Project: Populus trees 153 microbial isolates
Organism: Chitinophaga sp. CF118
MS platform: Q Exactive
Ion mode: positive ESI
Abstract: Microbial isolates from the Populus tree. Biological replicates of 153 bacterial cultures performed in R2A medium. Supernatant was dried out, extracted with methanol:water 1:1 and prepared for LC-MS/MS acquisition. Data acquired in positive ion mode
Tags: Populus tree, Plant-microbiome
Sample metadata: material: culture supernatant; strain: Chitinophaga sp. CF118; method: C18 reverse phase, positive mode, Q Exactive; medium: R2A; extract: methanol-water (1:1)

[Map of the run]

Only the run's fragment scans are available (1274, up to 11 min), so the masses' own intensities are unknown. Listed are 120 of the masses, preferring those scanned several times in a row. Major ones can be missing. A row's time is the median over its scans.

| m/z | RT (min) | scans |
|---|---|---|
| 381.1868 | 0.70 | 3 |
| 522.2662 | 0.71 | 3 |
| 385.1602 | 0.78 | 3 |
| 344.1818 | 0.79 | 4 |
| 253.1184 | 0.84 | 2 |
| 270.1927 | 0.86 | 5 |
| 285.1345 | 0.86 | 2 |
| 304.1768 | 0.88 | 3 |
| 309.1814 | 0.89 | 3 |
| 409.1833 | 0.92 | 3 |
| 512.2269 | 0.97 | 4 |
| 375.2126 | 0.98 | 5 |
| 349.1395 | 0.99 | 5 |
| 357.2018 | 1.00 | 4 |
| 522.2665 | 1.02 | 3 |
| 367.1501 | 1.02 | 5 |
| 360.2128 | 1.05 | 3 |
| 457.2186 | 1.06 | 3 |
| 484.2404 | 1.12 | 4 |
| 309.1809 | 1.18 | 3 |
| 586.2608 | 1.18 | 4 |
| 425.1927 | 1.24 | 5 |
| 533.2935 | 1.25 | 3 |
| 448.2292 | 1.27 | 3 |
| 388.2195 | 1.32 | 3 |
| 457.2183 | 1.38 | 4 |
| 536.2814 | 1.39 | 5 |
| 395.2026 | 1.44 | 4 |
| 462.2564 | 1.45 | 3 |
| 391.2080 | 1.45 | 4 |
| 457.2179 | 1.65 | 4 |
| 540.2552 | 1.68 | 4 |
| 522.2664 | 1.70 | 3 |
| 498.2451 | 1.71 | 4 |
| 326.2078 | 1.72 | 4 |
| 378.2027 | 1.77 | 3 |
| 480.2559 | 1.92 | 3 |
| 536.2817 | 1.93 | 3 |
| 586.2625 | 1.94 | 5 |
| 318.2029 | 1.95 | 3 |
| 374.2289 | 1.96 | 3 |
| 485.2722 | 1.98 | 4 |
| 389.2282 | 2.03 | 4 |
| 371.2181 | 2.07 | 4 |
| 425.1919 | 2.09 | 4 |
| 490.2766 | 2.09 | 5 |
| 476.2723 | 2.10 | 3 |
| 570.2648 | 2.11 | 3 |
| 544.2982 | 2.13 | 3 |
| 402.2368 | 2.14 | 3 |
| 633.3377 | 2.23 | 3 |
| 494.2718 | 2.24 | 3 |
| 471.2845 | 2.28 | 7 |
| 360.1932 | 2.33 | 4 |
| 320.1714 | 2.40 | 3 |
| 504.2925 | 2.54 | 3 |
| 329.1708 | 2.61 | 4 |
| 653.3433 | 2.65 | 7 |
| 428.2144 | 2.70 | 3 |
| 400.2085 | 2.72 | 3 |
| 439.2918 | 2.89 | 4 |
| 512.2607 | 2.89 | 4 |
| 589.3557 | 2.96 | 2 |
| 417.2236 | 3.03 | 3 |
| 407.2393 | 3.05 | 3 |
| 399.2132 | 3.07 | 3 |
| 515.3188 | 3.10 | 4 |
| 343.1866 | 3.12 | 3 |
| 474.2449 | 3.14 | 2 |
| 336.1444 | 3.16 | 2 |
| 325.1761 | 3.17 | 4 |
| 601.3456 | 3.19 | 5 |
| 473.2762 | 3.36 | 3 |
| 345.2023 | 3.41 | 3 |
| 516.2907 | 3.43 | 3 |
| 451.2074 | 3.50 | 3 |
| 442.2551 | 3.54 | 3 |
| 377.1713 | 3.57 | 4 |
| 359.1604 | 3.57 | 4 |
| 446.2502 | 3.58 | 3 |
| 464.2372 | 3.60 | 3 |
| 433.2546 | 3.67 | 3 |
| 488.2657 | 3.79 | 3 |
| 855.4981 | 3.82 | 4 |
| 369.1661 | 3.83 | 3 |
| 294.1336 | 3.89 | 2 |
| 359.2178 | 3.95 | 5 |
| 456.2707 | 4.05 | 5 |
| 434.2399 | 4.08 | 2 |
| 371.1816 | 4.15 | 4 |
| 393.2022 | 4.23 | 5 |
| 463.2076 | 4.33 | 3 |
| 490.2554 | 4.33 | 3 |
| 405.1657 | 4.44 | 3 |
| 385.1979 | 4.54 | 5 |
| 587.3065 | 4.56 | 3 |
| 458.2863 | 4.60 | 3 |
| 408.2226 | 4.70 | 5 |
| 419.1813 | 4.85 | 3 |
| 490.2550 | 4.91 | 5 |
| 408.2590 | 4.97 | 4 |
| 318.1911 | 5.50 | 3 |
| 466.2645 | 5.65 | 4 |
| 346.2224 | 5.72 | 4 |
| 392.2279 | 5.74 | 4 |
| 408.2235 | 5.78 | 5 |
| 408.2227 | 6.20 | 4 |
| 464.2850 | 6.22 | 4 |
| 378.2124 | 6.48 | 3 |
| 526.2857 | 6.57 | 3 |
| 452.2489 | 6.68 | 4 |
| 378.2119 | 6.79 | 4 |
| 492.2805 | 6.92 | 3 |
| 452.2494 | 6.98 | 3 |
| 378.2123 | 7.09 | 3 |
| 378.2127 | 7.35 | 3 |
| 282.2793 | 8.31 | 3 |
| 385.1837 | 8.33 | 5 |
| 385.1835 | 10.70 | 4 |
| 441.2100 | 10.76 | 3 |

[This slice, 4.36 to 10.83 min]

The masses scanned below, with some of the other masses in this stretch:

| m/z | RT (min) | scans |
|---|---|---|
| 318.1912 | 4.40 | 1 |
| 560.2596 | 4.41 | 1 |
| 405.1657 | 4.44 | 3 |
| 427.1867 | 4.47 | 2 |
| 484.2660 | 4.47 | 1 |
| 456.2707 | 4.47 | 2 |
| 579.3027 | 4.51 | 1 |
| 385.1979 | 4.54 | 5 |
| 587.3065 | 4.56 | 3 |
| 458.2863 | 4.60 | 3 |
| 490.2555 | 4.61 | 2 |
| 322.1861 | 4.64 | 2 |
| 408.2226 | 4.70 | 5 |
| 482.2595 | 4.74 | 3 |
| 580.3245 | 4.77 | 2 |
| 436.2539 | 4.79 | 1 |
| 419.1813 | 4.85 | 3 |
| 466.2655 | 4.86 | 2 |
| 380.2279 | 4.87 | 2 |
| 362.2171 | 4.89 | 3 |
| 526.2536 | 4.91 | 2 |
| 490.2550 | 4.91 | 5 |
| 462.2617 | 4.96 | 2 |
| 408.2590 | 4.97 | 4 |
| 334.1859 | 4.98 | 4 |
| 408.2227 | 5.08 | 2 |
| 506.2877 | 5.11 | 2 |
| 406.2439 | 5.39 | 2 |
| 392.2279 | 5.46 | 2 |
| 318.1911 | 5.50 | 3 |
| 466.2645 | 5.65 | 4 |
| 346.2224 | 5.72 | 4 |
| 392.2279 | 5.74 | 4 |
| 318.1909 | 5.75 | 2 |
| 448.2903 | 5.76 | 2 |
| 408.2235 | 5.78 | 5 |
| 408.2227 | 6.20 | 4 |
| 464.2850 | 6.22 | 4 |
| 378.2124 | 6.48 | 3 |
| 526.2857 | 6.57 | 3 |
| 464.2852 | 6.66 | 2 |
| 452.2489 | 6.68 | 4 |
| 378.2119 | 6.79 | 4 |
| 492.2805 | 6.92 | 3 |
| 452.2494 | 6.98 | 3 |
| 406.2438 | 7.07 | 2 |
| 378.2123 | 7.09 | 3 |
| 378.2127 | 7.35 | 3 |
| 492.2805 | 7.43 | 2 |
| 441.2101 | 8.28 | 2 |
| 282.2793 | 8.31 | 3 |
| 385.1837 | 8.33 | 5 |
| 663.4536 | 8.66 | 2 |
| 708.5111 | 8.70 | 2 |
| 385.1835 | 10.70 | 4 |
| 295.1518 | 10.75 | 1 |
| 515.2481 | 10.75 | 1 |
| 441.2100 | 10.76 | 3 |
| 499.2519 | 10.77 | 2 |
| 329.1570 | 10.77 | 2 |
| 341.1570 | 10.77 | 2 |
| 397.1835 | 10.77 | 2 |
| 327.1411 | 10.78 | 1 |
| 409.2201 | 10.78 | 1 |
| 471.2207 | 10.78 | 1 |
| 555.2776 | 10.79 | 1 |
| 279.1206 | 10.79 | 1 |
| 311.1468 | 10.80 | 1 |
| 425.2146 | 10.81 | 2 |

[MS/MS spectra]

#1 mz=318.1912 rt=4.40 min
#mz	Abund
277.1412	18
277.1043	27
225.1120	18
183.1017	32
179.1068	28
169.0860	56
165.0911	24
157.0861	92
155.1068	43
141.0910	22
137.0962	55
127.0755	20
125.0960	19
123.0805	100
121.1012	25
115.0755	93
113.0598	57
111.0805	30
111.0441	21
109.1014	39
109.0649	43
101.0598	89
Ion C15H28NO6+, likely [M+NH4]+ of C15H24O6; structure open. (p = 0.87).
Fragment ions:
  101.0598 = C5H9O2+
  109.0649 = C7H9O+
  109.1014 = C8H13+
  111.0441 = C6H7O2+
  111.0805 = C7H11O+
  113.0598 = C6H9O2+
  115.0755 = C6H11O2+
  121.1012 = C9H13+
  123.0805 = C8H11O+
  125.0960 = C8H13O+
  127.0755 = C7H11O2+
  137.0962 = C9H13O+
  141.0910 = C8H13O2+
  155.1068 = C9H15O2+
  157.0861 = C8H13O3+
  165.0911 = C10H13O2+
  169.0860 = C9H13O3+
  183.1017 = C10H15O3+
  225.1120 = C12H17O4+

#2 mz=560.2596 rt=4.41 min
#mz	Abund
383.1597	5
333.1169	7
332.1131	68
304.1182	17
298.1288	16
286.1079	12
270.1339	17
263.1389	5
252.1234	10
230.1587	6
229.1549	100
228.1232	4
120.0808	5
Ion C28H38N3O9+, likely [M+H]+ of C28H37N3O9; structure open. (p = 0.89). Likely class: Carboxylic acids and derivatives.
Fragment ions:
  228.1232 = C11H18NO4+
  229.1549 = C11H21N2O3+
  252.1234 = C13H18NO4+
  263.1389 = C14H19N2O3+
  270.1339 = C13H20NO5+
  286.1079 = C16H16NO4+
  298.1288 = C14H20NO6+
  304.1182 = C16H18NO5+
  332.1131 = C17H18NO6+
  383.1597 = C21H23N2O5+

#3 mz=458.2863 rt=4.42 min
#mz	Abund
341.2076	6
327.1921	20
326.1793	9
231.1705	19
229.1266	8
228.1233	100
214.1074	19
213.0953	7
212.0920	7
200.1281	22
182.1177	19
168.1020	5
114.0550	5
Ion C22H40N3O7+, likely [M+H]+ of C22H39N3O7; structure open. (p = 0.88).
Fragment ions:
  114.0550 = C5H8NO2+
  168.1020 = C9H14NO2+
  182.1177 = C10H16NO2+
  200.1281 = C10H18NO3+
  212.0920 = C10H14NO4+
  214.1074 = C10H16NO4+
  228.1233 = C11H18NO4+
  231.1705 = C11H23N2O3+
  327.1921 = C16H27N2O5+
  341.2076 = C17H29N2O5+

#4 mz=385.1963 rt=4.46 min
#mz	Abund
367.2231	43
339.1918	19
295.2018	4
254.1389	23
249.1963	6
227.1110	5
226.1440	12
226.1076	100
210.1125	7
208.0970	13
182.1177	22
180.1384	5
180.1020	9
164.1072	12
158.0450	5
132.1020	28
Ion C18H29N2O7+, likely [M+H]+ of C18H28N2O7; structure open. (p = 0.86).
Fragment ions:
  132.1020 = C6H14NO2+
  158.0450 = C6H8NO4+
  164.1072 = C10H14NO+
  180.1020 = C10H14NO2+
  180.1384 = C11H18NO+
  182.1177 = C10H16NO2+
  208.0970 = C11H14NO3+
  210.1125 = C11H16NO3+
  226.1076 = C11H16NO4+
  226.1440 = C12H20NO3+
  249.1963 = C15H25N2O+
  254.1389 = C13H20NO4+
  295.2018 = C16H27N2O3+ loss of C2H2O4
  339.1918 = C17H27N2O5+ loss of CH2O2

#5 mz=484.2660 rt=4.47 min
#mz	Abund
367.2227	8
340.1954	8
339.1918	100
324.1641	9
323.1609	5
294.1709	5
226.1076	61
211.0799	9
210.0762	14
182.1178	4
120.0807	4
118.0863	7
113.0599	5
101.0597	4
Small ions: 118.0863 C5H12NO2+. Ranked ion formulas (unconfirmed): C23H38N3O8+, score 0.28. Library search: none.

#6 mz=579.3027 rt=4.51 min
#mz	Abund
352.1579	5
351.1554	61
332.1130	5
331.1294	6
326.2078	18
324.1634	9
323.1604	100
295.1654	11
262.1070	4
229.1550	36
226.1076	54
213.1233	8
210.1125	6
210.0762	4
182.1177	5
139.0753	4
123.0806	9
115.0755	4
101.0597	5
Ion C28H43N4O9+, likely [M+H]+ of C28H42N4O9; structure open. (p = 0.77).
Fragment ions:
  101.0597 = C5H9O2+
  115.0755 = C6H11O2+
  123.0806 = C8H11O+
  139.0753 = C8H11O2+
  182.1177 = C10H16NO2+
  210.0762 = C10H12NO4+
  210.1125 = C11H16NO3+
  213.1233 = C10H17N2O3+
  226.1076 = C11H16NO4+
  229.1550 = C11H21N2O3+
  262.1070 = C14H16NO4+
  295.1654 = C15H23N2O4+
  323.1604 = C16H23N2O5+
  326.2078 = C16H28N3O4+
  331.1294 = C17H19N2O5+
  332.1130 = C17H18NO6+
  351.1554 = C17H23N2O6+

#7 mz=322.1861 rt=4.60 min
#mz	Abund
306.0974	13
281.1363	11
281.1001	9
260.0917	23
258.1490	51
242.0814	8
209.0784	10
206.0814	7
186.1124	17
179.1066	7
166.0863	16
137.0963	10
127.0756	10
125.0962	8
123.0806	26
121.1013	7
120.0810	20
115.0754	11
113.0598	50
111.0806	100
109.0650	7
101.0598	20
Tentative composition C14H28NO7+. This scan alone may not settle the call. (p = 0.88).
Fragment ions:
  101.0598 = C5H9O2+
  109.0650 = C7H9O+
  111.0806 = C7H11O+
  113.0598 = C6H9O2+
  115.0754 = C6H11O2+
  121.1013 = C9H13+
  123.0806 = C8H11O+
  125.0962 = C8H13O+
  127.0756 = C7H11O2+
  137.0963 = C9H13O+
  166.0863 = C9H12NO2+
  179.1066 = C11H15O2+
  186.1124 = C9H16NO3+
  206.0814 = C11H12NO3+

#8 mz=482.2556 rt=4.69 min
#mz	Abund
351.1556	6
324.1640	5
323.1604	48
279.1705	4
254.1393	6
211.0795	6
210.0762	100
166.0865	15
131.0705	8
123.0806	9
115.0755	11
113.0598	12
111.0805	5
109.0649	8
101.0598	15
Small ions: 131.0705 C6H11O3+, 123.0806 C8H11O+, 115.0755 C6H11O2+, 113.0598 C6H9O2+, 111.0805 C7H11O+, 109.0649 C7H9O+, 101.0598 C5H9O2+. No formula scored well. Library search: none.

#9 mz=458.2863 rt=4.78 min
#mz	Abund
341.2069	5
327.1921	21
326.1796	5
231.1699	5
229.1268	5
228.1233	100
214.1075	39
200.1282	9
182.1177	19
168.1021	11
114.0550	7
Ion C22H40N3O7+, likely [M+H]+ of C22H39N3O7; structure open. (p = 0.87).
Fragment ions:
  114.0550 = C5H8NO2+
  168.1021 = C9H14NO2+
  182.1177 = C10H16NO2+
  200.1282 = C10H18NO3+
  214.1075 = C10H16NO4+
  228.1233 = C11H18NO4+
  231.1699 = C11H23N2O3+
  327.1921 = C16H27N2O5+
  341.2069 = C17H29N2O5+

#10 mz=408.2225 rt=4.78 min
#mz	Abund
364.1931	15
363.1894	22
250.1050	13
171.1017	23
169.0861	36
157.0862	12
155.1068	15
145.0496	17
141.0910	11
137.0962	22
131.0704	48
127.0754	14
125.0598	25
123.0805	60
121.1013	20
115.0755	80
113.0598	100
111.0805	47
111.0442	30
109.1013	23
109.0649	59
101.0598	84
Tentative composition C18H34NO9+. (p = 0.76).
Fragment ions:
  101.0598 = C5H9O2+
  109.0649 = C7H9O+
  109.1013 = C8H13+
  111.0442 = C6H7O2+
  111.0805 = C7H11O+
  113.0598 = C6H9O2+
  115.0755 = C6H11O2+
  121.1013 = C9H13+
  123.0805 = C8H11O+
  125.0598 = C7H9O2+
  127.0754 = C7H11O2+
  131.0704 = C6H11O3+
  137.0962 = C9H13O+
  141.0910 = C8H13O2+
  145.0496 = C6H9O4+
  155.1068 = C9H15O2+
  157.0862 = C8H13O3+
  169.0861 = C9H13O3+
  171.1017 = C9H15O3+

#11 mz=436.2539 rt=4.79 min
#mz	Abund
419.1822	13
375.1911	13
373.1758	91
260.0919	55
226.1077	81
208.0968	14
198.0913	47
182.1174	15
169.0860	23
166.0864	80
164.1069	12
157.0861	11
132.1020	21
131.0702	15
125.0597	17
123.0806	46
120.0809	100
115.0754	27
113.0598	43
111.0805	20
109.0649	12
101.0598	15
Small ions: 164.1069 C10H14NO+, 157.0861 C8H13O3+, 132.1020 C6H14NO2+, 131.0702 C6H11O3+, 125.0597 C7H9O2+, 123.0806 C8H11O+, 115.0754 C6H11O2+, 113.0598 C6H9O2+, 111.0805 C7H11O+, 109.0649 C7H9O+, 101.0598 C5H9O2+. No formula scored well. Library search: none.

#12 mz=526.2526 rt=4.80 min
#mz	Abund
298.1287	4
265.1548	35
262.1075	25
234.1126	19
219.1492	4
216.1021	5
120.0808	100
Ion C28H36N3O7+, likely [M+H]+ of C28H35N3O7; structure open. (p = 0.79).
Fragment ions:
  216.1021 = C13H14NO2+
  219.1492 = C13H19N2O+
  234.1126 = C13H16NO3+
  262.1075 = C14H16NO4+
  265.1548 = C14H21N2O3+
  298.1287 = C14H20NO6+
Chance of each structure for C28H35N3O7 [M+H]+:
  0.10 CC(C)C(NC(=O)C(Cc1ccccc1)NC(=O)C(Cc1ccccc1)NC(=O)CCCC(=O)O)C(=O)O (in silico)
  0.90 not listed

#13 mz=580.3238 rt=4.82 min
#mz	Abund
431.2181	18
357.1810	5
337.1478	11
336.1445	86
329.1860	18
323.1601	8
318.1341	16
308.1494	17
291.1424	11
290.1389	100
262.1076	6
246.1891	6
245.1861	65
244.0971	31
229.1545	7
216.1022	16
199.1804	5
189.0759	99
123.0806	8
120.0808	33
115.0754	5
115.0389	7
Small ions: 123.0806 C8H11O+, 115.0754 C6H11O2+, 115.0389 C5H7O3+. Ranked ion formulas (unconfirmed): C29H46N3O9+, score 0.27. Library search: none.

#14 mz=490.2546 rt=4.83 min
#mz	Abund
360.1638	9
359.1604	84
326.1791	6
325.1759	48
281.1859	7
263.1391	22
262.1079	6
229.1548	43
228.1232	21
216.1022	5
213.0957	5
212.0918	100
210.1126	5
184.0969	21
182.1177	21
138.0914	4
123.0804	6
Ion C25H36N3O7+, likely [M+H]+ of C25H35N3O7; structure open. (p = 0.88).
Fragment ions:
  123.0804 = C8H11O+
  138.0914 = C8H12NO+
  182.1177 = C10H16NO2+
  184.0969 = C9H14NO3+
  210.1126 = C11H16NO3+
  212.0918 = C10H14NO4+
  216.1022 = C13H14NO2+
  228.1232 = C11H18NO4+
  229.1548 = C11H21N2O3+
  262.1079 = C14H16NO4+
  263.1391 = C14H19N2O3+
  281.1859 = C15H25N2O3+
  325.1759 = C16H25N2O5+
  359.1604 = C19H23N2O5+

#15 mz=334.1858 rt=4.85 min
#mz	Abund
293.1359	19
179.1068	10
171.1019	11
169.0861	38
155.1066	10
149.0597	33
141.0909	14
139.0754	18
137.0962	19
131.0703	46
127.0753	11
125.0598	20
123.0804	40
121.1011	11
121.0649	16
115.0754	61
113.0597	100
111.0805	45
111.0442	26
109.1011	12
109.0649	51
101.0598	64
Ion C15H28NO7+, likely [M+NH4]+ of C15H24O7; structure open. (p = 0.88).
Fragment ions:
  101.0598 = C5H9O2+
  109.0649 = C7H9O+
  109.1011 = C8H13+
  111.0442 = C6H7O2+
  111.0805 = C7H11O+
  113.0597 = C6H9O2+
  115.0754 = C6H11O2+
  121.0649 = C8H9O+
  121.1011 = C9H13+
  123.0804 = C8H11O+
  125.0598 = C7H9O2+
  127.0753 = C7H11O2+
  131.0703 = C6H11O3+
  137.0962 = C9H13O+
  139.0754 = C8H11O2+
  141.0909 = C8H13O2+
  149.0597 = C9H9O2+
  155.1066 = C9H15O2+
  169.0861 = C9H13O3+
  171.1019 = C9H15O3+
  179.1068 = C11H15O2+

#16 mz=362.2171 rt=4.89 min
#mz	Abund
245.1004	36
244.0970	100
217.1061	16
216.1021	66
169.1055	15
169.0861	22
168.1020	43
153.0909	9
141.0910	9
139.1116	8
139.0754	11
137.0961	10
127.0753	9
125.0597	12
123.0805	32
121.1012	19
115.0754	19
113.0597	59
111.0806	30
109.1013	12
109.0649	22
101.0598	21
Tentative composition C17H32NO7+. This scan alone may not settle the call. (p = 0.74).
Fragment ions:
  101.0598 = C5H9O2+
  109.0649 = C7H9O+
  109.1013 = C8H13+
  111.0806 = C7H11O+
  113.0597 = C6H9O2+
  115.0754 = C6H11O2+
  121.1012 = C9H13+
  123.0805 = C8H11O+
  125.0597 = C7H9O2+
  127.0753 = C7H11O2+
  137.0961 = C9H13O+
  139.0754 = C8H11O2+
  139.1116 = C9H15O+
  141.0910 = C8H13O2+
  153.0909 = C9H13O2+
  168.1020 = C9H14NO2+
  169.0861 = C9H13O3+

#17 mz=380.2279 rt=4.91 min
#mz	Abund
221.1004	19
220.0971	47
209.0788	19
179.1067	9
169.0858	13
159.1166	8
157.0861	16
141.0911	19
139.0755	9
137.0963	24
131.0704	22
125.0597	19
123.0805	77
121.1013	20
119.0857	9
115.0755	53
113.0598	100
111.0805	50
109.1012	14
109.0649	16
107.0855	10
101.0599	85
Ion C17H34NO8+, likely [M+NH4]+ of C17H30O8; structure open. (p = 0.84).
Fragment ions:
  101.0599 = C5H9O2+
  107.0855 = C8H11+
  109.0649 = C7H9O+
  109.1012 = C8H13+
  111.0805 = C7H11O+
  113.0598 = C6H9O2+
  115.0755 = C6H11O2+
  119.0857 = C9H11+
  121.1013 = C9H13+
  123.0805 = C8H11O+
  125.0597 = C7H9O2+
  131.0704 = C6H11O3+
  137.0963 = C9H13O+
  139.0755 = C8H11O2+
  141.0911 = C8H13O2+
  157.0861 = C8H13O3+
  159.1166 = C12H15+
  169.0858 = C9H13O3+
  179.1067 = C11H15O2+

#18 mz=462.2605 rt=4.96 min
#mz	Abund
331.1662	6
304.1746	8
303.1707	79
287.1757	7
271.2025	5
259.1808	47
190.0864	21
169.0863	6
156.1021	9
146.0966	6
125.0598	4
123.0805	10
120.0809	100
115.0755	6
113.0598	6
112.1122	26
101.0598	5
Ion C24H36N3O6+, likely [M+H]+ of C24H35N3O6; structure open. (p = 0.87).
Fragment ions:
  101.0598 = C5H9O2+
  112.1122 = C7H14N+
  113.0598 = C6H9O2+
  115.0755 = C6H11O2+
  123.0805 = C8H11O+
  125.0598 = C7H9O2+
  146.0966 = C10H12N+
  156.1021 = C8H14NO2+
  169.0863 = C9H13O3+
  190.0864 = C11H12NO2+
  259.1808 = C16H23N2O+
  271.2025 = C14H27N2O3+
  287.1757 = C17H23N2O2+
  303.1707 = C17H23N2O3+
  331.1662 = C18H23N2O4+

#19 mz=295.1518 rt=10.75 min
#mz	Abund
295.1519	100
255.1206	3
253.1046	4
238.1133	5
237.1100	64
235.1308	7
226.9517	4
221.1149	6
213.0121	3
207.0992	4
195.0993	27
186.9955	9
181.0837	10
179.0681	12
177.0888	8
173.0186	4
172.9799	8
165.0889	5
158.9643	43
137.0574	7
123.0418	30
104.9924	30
Tentative composition C14H24NaO5+. (p = 0.56).
Fragment ions:
  123.0418 = C5H8NaO2+
  137.0574 = C6H10NaO2+
  165.0889 = C8H14NaO2+
  177.0888 = C9H14NaO2+
  179.0681 = C8H12NaO3+
  181.0837 = C8H14NaO3+
  195.0993 = C9H16NaO3+
  207.0992 = C10H16NaO3+ loss of C4H8O2
  221.1149 = C11H18NaO3+ loss of C3H6O2
  235.1308 = C12H20NaO3+ loss of C2H4O2
  237.1100 = C11H18NaO4+ loss of C3H6O
  253.1046 = C11H18NaO5+ loss of C3H6
  255.1206 = C11H20NaO5+ loss of C3H4
  295.1519 = C14H24NaO5+ (precursor)

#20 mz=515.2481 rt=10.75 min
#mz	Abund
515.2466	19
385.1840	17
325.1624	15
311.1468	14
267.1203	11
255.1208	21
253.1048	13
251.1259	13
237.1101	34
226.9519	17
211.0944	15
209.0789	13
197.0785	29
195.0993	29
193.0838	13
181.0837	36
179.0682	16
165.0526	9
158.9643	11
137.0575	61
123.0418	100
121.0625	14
Ion C23H40NaO11+, likely [M+Na]+ of C23H40O11; structure open. (p = 0.74).
Fragment ions:
  121.0625 = C6H10NaO+
  123.0418 = C5H8NaO2+
  137.0575 = C6H10NaO2+
  165.0526 = C7H10NaO3+
  179.0682 = C8H12NaO3+
  181.0837 = C8H14NaO3+
  193.0838 = C9H14NaO3+
  195.0993 = C9H16NaO3+
  197.0785 = C8H14NaO4+
  209.0789 = C9H14NaO4+
  211.0944 = C9H16NaO4+
  237.1101 = C11H18NaO4+
  251.1259 = C12H20NaO4+
  253.1048 = C11H18NaO5+
  255.1208 = C11H20NaO5+
  267.1203 = C12H20NaO5+
  311.1468 = C14H24NaO6+
  325.1624 = C15H26NaO6+
  385.1840 = C17H30NaO8+
  515.2466 = C23H40NaO11+ (precursor)

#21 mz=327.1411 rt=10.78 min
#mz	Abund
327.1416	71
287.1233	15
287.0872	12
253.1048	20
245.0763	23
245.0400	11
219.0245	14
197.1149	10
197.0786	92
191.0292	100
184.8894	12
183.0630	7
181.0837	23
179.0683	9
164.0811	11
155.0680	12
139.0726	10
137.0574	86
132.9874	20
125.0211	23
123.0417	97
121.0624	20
Ion C14H24NaO7+, likely [M+Na]+ of C14H24O7; structure open. (p = 0.76).
Fragment ions:
  121.0624 = C6H10NaO+
  123.0417 = C5H8NaO2+
  125.0211 = C4H6NaO3+
  137.0574 = C6H10NaO2+
  139.0726 = C6H12NaO2+
  155.0680 = C6H12NaO3+
  179.0683 = C8H12NaO3+
  181.0837 = C8H14NaO3+
  183.0630 = C7H12NaO4+
  197.0786 = C8H14NaO4+
  197.1149 = C9H18NaO3+
  253.1048 = C11H18NaO5+ loss of C3H6O2
  327.1416 = C14H24NaO7+ (precursor)

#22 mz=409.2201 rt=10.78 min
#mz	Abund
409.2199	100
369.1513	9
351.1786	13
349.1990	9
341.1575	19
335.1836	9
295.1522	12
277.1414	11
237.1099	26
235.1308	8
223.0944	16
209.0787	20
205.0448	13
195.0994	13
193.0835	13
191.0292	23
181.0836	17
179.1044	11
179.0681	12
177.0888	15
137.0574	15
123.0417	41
Ion C20H34NaO7+, likely [M+Na]+ of C20H34O7; structure open. This scan alone may not settle the call. (p = 0.81).
Fragment ions:
  123.0417 = C5H8NaO2+
  137.0574 = C6H10NaO2+
  177.0888 = C9H14NaO2+
  179.0681 = C8H12NaO3+
  179.1044 = C9H16NaO2+
  181.0836 = C8H14NaO3+
  193.0835 = C9H14NaO3+
  195.0994 = C9H16NaO3+
  209.0787 = C9H14NaO4+
  223.0944 = C10H16NaO4+
  235.1308 = C12H20NaO3+
  237.1099 = C11H18NaO4+
  277.1414 = C14H22NaO4+
  295.1522 = C14H24NaO5+
  335.1836 = C17H28NaO5+ loss of C3H6O2
  341.1575 = C15H26NaO7+ loss of C5H8
  349.1990 = C18H30NaO5+ loss of C2H4O2
  351.1786 = C17H28NaO6+ loss of C3H6O
  409.2199 = C20H34NaO7+ (precursor)

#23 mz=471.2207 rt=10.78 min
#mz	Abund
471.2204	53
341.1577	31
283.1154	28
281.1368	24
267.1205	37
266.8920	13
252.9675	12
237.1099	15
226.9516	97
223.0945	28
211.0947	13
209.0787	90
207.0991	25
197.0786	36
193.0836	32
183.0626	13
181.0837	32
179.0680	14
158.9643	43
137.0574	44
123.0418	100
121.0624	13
Tentative composition C21H36NaO10+. This ion alone may not settle the call. (p = 0.52).
Fragment ions:
  121.0624 = C6H10NaO+
  123.0418 = C5H8NaO2+
  137.0574 = C6H10NaO2+
  179.0680 = C8H12NaO3+
  181.0837 = C8H14NaO3+
  183.0626 = C7H12NaO4+
  193.0836 = C9H14NaO3+
  197.0786 = C8H14NaO4+
  207.0991 = C10H16NaO3+
  209.0787 = C9H14NaO4+
  211.0947 = C9H16NaO4+
  223.0945 = C10H16NaO4+
  237.1099 = C11H18NaO4+
  267.1205 = C12H20NaO5+
  281.1368 = C13H22NaO5+
  283.1154 = C12H20NaO6+
  341.1577 = C15H26NaO7+
  471.2204 = C21H36NaO10+ (precursor)

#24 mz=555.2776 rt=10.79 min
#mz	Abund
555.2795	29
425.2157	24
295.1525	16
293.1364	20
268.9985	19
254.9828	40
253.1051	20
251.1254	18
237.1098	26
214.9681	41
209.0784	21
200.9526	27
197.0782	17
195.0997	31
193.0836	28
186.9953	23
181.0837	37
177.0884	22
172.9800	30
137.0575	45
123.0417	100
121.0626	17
Ion C26H44NaO11+, likely [M+Na]+ of C26H44O11; structure open. (p = 0.83).
Fragment ions:
  121.0626 = C6H10NaO+
  123.0417 = C5H8NaO2+
  137.0575 = C6H10NaO2+
  177.0884 = C9H14NaO2+
  181.0837 = C8H14NaO3+
  193.0836 = C9H14NaO3+
  195.0997 = C9H16NaO3+
  197.0782 = C8H14NaO4+
  209.0784 = C9H14NaO4+
  237.1098 = C11H18NaO4+
  251.1254 = C12H20NaO4+
  253.1051 = C11H18NaO5+
  293.1364 = C14H22NaO5+
  295.1525 = C14H24NaO5+
  555.2795 = C26H44NaO11+ (precursor)

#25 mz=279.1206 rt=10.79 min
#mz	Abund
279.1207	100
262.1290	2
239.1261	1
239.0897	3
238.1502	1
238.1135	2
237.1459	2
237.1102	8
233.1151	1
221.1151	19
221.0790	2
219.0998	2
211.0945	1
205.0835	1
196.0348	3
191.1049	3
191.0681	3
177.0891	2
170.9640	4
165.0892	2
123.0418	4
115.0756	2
Neutral losses: C2H2O to 237.1102, C2H4O2 to 219.0998. Small ions: 115.0756 C6H11O2+. Ranked ion formulas (unconfirmed): C13H20NaO5+, score 0.10. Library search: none.

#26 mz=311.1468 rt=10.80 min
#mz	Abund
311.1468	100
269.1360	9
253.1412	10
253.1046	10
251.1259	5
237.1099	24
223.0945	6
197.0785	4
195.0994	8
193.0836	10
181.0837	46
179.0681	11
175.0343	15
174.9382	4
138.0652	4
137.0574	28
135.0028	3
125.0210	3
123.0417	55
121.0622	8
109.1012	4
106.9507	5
Ion C14H24NaO6+, likely [M+Na]+ of C14H24O6; structure open. (p = 0.84).
Fragment ions:
  109.1012 = C8H13+
  121.0622 = C6H10NaO+
  123.0417 = C5H8NaO2+
  125.0210 = C4H6NaO3+
  137.0574 = C6H10NaO2+
  179.0681 = C8H12NaO3+
  181.0837 = C8H14NaO3+
  193.0836 = C9H14NaO3+
  195.0994 = C9H16NaO3+
  197.0785 = C8H14NaO4+
  223.0945 = C10H16NaO4+ loss of C4H8O2
  237.1099 = C11H18NaO4+ loss of C3H6O2
  251.1259 = C12H20NaO4+ loss of C2H4O2
  253.1046 = C11H18NaO5+ loss of C3H6O
  253.1412 = C12H22NaO4+ loss of C2H2O2
  269.1360 = C12H22NaO5+ loss of C2H2O
  311.1468 = C14H24NaO6+ (precursor)

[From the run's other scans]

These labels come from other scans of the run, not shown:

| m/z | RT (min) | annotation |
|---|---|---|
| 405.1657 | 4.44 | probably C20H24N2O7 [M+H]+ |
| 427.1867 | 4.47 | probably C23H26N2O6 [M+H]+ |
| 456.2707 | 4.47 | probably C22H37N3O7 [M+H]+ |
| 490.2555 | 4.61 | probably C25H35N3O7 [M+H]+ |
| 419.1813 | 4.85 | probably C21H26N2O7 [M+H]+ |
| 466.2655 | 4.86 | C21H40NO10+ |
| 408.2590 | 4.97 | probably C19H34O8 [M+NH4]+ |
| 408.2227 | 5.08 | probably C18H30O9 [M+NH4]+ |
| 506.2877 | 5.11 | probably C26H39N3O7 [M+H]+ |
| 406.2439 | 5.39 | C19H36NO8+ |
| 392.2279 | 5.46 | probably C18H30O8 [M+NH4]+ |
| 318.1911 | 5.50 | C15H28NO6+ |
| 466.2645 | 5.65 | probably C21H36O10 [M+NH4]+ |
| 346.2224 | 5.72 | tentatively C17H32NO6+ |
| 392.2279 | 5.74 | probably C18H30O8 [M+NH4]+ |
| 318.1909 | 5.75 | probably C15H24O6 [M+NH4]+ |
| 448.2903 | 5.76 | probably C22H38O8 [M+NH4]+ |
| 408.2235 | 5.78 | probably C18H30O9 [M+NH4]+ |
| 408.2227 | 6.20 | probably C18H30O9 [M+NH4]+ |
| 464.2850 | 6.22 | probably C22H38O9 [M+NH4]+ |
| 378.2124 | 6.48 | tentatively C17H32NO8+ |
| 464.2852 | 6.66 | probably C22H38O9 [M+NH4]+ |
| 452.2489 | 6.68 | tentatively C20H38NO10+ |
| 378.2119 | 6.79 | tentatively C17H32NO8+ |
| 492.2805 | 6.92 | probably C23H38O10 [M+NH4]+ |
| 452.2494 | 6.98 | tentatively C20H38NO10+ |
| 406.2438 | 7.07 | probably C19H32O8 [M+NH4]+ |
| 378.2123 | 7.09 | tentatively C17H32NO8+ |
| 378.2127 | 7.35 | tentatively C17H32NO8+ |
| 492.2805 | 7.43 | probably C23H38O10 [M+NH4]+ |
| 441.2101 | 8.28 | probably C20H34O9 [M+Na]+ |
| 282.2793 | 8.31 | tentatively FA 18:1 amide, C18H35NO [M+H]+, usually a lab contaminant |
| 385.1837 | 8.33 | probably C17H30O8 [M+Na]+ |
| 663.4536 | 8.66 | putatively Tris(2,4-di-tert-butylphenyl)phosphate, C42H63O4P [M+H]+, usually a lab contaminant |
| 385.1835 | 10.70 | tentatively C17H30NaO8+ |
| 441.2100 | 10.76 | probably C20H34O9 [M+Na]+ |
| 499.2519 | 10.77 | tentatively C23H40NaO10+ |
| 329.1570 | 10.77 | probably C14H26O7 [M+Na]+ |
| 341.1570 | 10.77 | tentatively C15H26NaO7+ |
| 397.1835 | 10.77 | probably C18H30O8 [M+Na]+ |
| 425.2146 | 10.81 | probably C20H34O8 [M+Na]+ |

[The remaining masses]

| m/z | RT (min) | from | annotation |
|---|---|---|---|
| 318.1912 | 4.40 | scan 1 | probably C15H24O6 [M+NH4]+ |
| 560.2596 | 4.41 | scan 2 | probably C28H37N3O9 [M+H]+ |
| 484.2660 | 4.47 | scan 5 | unlabelled |
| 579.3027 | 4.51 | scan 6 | probably C28H42N4O9 [M+H]+ |
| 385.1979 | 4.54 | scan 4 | probably C18H28N2O7 [M+H]+ |
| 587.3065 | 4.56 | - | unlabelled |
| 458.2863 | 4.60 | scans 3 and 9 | probably C22H39N3O7 [M+H]+ |
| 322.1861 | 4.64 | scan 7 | tentatively C14H28NO7+ |
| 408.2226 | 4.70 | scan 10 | tentatively C18H34NO9+ |
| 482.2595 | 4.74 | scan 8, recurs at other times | unlabelled (perhaps background, or a peak's tail) |
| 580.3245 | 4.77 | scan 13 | unlabelled |
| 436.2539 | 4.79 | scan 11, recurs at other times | unlabelled (perhaps background, or a peak's tail) |
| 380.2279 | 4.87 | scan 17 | probably C17H30O8 [M+NH4]+ |
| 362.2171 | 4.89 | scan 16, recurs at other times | tentatively C17H32NO7+ (perhaps background, or a peak's tail) |
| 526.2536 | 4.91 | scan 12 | probably C28H35N3O7 [M+H]+ |
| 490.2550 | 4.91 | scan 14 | probably C25H35N3O7 [M+H]+ |
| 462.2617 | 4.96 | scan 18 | probably C24H35N3O6 [M+H]+ |
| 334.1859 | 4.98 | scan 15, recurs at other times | probably C15H24O7 [M+NH4]+ (perhaps background, or a peak's tail) |
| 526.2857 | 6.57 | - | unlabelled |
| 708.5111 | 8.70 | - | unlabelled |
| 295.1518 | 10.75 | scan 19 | tentatively C14H24NaO5+ |
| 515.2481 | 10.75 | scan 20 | probably C23H40O11 [M+Na]+ |
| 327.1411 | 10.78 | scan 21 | probably C14H24O7 [M+Na]+ |
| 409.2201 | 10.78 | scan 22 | probably C20H34O7 [M+Na]+ |
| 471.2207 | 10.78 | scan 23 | tentatively C21H36NaO10+ |
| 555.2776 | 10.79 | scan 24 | probably C26H44O11 [M+Na]+ |
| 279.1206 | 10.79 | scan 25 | unlabelled |
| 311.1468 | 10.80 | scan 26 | probably C14H24O6 [M+Na]+ |